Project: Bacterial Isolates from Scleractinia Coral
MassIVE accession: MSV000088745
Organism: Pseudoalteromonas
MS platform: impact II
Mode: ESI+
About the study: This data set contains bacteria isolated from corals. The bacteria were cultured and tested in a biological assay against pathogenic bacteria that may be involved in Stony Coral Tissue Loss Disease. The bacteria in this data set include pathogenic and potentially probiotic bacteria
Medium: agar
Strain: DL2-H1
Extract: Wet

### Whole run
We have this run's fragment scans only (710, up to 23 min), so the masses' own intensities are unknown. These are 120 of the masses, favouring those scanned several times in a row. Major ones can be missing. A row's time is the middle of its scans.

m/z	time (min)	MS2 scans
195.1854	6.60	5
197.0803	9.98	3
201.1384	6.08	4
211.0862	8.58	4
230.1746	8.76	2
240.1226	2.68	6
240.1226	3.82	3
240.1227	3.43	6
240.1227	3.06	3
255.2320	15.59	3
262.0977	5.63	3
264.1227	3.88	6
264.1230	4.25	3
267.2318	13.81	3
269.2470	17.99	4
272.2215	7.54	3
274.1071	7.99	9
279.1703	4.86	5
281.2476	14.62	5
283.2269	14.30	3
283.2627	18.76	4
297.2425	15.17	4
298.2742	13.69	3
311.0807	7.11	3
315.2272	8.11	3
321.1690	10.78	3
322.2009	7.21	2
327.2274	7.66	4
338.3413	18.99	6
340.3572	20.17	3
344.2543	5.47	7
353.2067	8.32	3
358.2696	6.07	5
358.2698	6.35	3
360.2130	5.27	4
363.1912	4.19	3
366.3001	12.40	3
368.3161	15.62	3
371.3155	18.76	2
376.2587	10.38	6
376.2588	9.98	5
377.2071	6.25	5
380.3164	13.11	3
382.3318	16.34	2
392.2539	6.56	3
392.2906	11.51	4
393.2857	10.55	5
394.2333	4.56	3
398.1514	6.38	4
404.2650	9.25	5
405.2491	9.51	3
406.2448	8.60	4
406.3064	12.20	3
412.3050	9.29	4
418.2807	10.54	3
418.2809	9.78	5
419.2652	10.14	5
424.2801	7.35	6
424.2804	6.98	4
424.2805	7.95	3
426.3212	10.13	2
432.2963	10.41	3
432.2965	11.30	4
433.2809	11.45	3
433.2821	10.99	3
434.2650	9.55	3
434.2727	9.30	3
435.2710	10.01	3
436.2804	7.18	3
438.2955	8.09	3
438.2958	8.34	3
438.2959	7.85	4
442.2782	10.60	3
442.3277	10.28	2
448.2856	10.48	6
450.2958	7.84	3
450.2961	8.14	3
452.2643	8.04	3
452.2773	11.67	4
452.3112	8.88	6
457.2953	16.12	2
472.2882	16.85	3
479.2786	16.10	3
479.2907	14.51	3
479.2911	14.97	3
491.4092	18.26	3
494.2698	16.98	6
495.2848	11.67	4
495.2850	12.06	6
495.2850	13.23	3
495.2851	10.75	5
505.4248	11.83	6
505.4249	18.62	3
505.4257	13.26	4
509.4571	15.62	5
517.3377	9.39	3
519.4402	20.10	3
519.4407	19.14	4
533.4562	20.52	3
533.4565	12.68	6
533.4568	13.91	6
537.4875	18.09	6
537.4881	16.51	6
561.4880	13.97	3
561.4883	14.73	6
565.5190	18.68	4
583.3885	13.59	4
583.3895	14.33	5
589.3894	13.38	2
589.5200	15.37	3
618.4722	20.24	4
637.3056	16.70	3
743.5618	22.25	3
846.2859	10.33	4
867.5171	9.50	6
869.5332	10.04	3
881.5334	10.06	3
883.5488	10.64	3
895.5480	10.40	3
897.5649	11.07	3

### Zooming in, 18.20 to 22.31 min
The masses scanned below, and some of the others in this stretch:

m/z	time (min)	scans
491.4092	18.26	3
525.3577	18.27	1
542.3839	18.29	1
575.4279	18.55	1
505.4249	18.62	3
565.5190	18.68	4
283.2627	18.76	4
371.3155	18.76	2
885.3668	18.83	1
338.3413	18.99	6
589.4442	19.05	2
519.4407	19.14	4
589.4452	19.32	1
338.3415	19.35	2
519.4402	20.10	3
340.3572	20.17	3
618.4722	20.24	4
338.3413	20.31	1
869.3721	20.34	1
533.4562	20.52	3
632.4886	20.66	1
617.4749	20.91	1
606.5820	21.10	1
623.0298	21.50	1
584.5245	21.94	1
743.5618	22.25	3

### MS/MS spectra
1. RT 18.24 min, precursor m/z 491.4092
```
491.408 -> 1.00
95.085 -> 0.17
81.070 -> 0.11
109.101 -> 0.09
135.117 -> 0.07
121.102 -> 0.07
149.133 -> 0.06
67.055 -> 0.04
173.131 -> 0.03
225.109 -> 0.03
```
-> Ion formula probably C31H55O4+.
Assigned peaks: m/z 67.055 C5H7+ | m/z 81.070 C6H9+ | m/z 95.085 C7H11+ | m/z 109.101 C8H13+ | m/z 121.102 C9H13+ | m/z 135.117 C10H15+ | m/z 149.133 C11H17+ | m/z 491.408 precursor

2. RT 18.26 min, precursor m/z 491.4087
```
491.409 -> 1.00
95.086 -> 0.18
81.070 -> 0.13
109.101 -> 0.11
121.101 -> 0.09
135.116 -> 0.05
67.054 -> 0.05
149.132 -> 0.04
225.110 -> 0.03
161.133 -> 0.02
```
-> Ion formula probably C31H55O4+.
Assigned peaks: m/z 67.054 C5H7+ | m/z 81.070 C6H9+ | m/z 95.086 C7H11+ | m/z 109.101 C8H13+ | m/z 121.101 C9H13+ | m/z 135.116 C10H15+ | m/z 149.132 C11H17+ | m/z 161.133 C12H17+ | m/z 491.409 precursor

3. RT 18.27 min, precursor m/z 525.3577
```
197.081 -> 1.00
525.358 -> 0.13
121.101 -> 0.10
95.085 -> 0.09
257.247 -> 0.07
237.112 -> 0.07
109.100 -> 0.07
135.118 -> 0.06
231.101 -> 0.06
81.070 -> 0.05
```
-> Ion formula probably C33H49O5+. This ion alone may not settle the call.
Assigned peaks: m/z 81.070 C6H9+ | m/z 95.085 C7H11+ | m/z 109.100 C8H13+ | m/z 121.101 C9H13+ | m/z 135.118 C10H15+ | m/z 197.081 C10H13O4+ | m/z 231.101 C14H15O3+ | m/z 237.112 C13H17O4+ | m/z 257.247 C16H33O2+ | m/z 525.358 precursor

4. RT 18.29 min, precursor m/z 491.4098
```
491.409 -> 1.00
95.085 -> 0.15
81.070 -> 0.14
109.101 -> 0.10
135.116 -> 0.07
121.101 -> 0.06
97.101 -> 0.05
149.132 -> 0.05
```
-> Ion formula probably C31H55O4+.
Assigned peaks: m/z 81.070 C6H9+ | m/z 95.085 C7H11+ | m/z 97.101 C7H13+ | m/z 109.101 C8H13+ | m/z 121.101 C9H13+ | m/z 135.116 C10H15+ | m/z 149.132 C11H17+ | m/z 491.409 precursor

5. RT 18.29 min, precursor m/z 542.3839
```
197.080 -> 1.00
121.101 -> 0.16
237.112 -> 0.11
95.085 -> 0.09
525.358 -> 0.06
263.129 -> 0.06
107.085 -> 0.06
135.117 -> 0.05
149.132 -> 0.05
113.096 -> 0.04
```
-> C33H52NO5+; most likely C33H48O5 as [M+NH4]+. No structure assigned.
Assigned peaks: m/z 95.085 C7H11+ | m/z 107.085 C8H11+ | m/z 113.096 C7H13O+ | m/z 121.101 C9H13+ | m/z 135.117 C10H15+ | m/z 149.132 C11H17+ | m/z 197.080 C10H13O4+ | m/z 237.112 C13H17O4+ | m/z 263.129 C15H19O4+ | m/z 525.358 C33H49O5+ (loss of NH3)

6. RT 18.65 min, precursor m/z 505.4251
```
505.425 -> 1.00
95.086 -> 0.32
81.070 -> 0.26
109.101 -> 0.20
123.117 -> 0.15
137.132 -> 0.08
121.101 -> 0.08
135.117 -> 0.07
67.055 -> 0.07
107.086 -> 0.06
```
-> The ion is C32H57O4+.
Assigned peaks: m/z 67.055 C5H7+ | m/z 81.070 C6H9+ | m/z 95.086 C7H11+ | m/z 107.086 C8H11+ | m/z 109.101 C8H13+ | m/z 121.101 C9H13+ | m/z 123.117 C9H15+ | m/z 135.117 C10H15+ | m/z 137.132 C10H17+ | m/z 505.425 precursor

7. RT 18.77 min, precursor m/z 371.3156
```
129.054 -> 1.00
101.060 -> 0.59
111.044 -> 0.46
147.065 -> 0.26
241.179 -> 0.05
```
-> Neutral formula C22H42O4 ([M+H]+); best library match Di(2-ethylhexyl) adipate, SMILES CCCCC(CC)COC(=O)CCCCC(=O)OCC(CC)CCCC.
Assigned peaks: m/z 101.060 C5H9O2+ | m/z 111.044 C6H7O2+ | m/z 129.054 C6H9O3+ | m/z 147.065 C6H11O4+ | m/z 241.179 C14H25O3+

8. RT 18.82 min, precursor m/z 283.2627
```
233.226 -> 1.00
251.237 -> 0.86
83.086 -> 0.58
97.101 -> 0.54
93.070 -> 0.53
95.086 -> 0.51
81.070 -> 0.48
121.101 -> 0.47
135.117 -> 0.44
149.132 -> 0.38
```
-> The ion is C18H35O2+.
Assigned peaks: m/z 81.070 C6H9+ | m/z 83.086 C6H11+ | m/z 93.070 C7H9+ | m/z 95.086 C7H11+ | m/z 97.101 C7H13+ | m/z 121.101 C9H13+ | m/z 135.117 C10H15+ | m/z 149.132 C11H17+ | m/z 233.226 C17H29+ | m/z 251.237 C17H31O+ (loss of CH4O)

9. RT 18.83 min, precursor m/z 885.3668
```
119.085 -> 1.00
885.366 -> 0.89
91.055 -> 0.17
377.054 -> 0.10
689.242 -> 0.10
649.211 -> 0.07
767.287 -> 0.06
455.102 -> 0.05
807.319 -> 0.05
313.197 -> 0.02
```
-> By mass alone: 119.085 C9H11+, 91.055 C7H7+. Possible markers: 91.055 (benzyl or tropylium).

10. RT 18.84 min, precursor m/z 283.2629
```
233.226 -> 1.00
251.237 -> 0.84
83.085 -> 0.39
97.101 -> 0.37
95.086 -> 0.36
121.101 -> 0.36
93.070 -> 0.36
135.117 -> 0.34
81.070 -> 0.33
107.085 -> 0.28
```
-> The ion is C18H35O2+.
Assigned peaks: m/z 81.070 C6H9+ | m/z 83.085 C6H11+ | m/z 93.070 C7H9+ | m/z 95.086 C7H11+ | m/z 97.101 C7H13+ | m/z 107.085 C8H11+ | m/z 121.101 C9H13+ | m/z 135.117 C10H15+ | m/z 233.226 C17H29+ | m/z 251.237 C17H31O+ (loss of CH4O)

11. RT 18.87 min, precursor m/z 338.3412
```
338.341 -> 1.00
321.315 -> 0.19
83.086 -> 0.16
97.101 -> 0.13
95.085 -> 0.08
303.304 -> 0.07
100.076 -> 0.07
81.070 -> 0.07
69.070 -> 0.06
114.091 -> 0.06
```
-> C22H44NO+; most likely C22H43NO as [M+H]+. No structure assigned.
Assigned peaks: m/z 69.070 C5H9+ | m/z 81.070 C6H9+ | m/z 83.086 C6H11+ | m/z 95.085 C7H11+ | m/z 97.101 C7H13+ | m/z 100.076 C5H10NO+ | m/z 114.091 C6H12NO+ | m/z 303.304 C22H39+ (loss of H2O + NH3) | m/z 321.315 C22H41O+ (loss of NH3) | m/z 338.341 precursor

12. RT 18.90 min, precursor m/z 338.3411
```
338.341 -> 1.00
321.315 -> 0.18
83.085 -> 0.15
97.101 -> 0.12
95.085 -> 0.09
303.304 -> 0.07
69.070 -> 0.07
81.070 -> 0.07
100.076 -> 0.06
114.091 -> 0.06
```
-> C22H44NO+; most likely C22H43NO as [M+H]+. No structure assigned. Likely class: Fatty Acyls.
Assigned peaks: m/z 69.070 C5H9+ | m/z 81.070 C6H9+ | m/z 83.085 C6H11+ | m/z 95.085 C7H11+ | m/z 97.101 C7H13+ | m/z 100.076 C5H10NO+ | m/z 114.091 C6H12NO+ | m/z 303.304 C22H39+ (loss of H2O + NH3) | m/z 321.315 C22H41O+ (loss of NH3) | m/z 338.341 precursor

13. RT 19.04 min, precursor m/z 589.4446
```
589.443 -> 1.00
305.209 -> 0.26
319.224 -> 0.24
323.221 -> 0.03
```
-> Ion formula probably C34H62NaO6+.
Assigned peaks: m/z 305.209 C17H30NaO3+ | m/z 319.224 C18H32NaO3+ | m/z 323.221 C19H31O4+ | m/z 589.443 precursor

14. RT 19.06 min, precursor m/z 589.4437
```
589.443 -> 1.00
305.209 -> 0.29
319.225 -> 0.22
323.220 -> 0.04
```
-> Ion formula probably C34H62NaO6+.
Assigned peaks: m/z 305.209 C17H30NaO3+ | m/z 589.443 precursor

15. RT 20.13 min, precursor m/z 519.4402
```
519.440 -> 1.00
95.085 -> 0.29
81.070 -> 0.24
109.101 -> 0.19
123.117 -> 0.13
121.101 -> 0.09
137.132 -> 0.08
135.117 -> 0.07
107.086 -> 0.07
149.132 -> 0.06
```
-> Ion formula probably C33H59O4+.
Assigned peaks: m/z 81.070 C6H9+ | m/z 95.085 C7H11+ | m/z 107.086 C8H11+ | m/z 109.101 C8H13+ | m/z 121.101 C9H13+ | m/z 123.117 C9H15+ | m/z 135.117 C10H15+ | m/z 137.132 C10H17+ | m/z 149.132 C11H17+ | m/z 519.440 precursor

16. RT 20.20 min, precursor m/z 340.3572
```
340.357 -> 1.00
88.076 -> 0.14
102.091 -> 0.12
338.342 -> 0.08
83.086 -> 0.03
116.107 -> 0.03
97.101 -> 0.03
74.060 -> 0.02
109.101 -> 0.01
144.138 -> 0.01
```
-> [M+H]+ of C22H45NO; a weak lead is Docosanamide, CCCCCCCCCCCCCCCCCCCCCC(N)=O or something close to it.
Assigned peaks: m/z 74.060 C3H8NO+ | m/z 83.086 C6H11+ | m/z 88.076 C4H10NO+ | m/z 97.101 C7H13+ | m/z 102.091 C5H12NO+ | m/z 109.101 C8H13+ | m/z 116.107 C6H14NO+ | m/z 144.138 C8H18NO+ | m/z 340.357 precursor

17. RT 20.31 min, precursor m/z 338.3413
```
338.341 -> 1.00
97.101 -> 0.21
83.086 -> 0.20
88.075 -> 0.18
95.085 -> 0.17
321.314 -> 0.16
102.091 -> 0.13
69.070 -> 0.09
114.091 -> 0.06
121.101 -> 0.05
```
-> Tentatively the lipid FA 22:1 amide (C22H43NO, [M+H]+).
Assigned peaks: m/z 69.070 C5H9+ | m/z 83.086 C6H11+ | m/z 88.075 C4H10NO+ | m/z 95.085 C7H11+ | m/z 97.101 C7H13+ | m/z 102.091 C5H12NO+ | m/z 114.091 C6H12NO+ | m/z 121.101 C9H13+ | m/z 321.314 C22H41O+ (loss of NH3) | m/z 338.341 precursor

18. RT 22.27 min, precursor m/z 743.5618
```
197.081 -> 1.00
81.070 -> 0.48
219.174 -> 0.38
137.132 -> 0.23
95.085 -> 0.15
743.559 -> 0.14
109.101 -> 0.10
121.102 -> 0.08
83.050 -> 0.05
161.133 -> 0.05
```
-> By mass alone: 137.132 C10H17+, 121.102 C9H13+, 109.101 C8H13+, 95.085 C7H11+, 83.050 C5H7O+, 81.070 C6H9+. Ranked ion formulas (unconfirmed): C49H75O5+, score 0.24.

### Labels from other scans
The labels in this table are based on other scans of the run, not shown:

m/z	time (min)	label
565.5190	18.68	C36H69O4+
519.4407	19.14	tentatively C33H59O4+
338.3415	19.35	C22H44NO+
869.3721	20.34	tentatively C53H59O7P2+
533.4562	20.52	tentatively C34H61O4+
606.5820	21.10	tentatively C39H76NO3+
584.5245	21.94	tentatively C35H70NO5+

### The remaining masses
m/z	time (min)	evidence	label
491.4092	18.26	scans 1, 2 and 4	tentatively C31H55O4+
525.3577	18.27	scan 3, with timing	probably [M+H]+ of the molecule that gives 542.3839 (C33H48O5)
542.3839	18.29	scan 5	probably C33H48O5 [M+NH4]+
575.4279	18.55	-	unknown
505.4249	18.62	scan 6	C32H57O4+
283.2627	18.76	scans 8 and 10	C18H35O2+
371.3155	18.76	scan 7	putatively Di(2-ethylhexyl) adipate, C22H42O4 [M+H]+, usually a lab contaminant
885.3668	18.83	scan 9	unknown
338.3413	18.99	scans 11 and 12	probably C22H43NO [M+H]+
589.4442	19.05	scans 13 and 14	tentatively C34H62NaO6+
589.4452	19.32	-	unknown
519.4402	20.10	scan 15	tentatively C33H59O4+
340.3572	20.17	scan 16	tentatively Docosanamide or an isomer, C22H45NO [M+H]+, usually a lab contaminant
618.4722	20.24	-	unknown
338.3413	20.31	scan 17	tentatively FA 22:1 amide, C22H43NO [M+H]+, usually a lab contaminant
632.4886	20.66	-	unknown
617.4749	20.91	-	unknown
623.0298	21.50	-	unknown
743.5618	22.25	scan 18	unknown

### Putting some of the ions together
- At 18.29 min, 2 masses probably come from one molecule, C33H48O5: 542.3839 [M+NH4]+ and 525.3577 [M+H]+.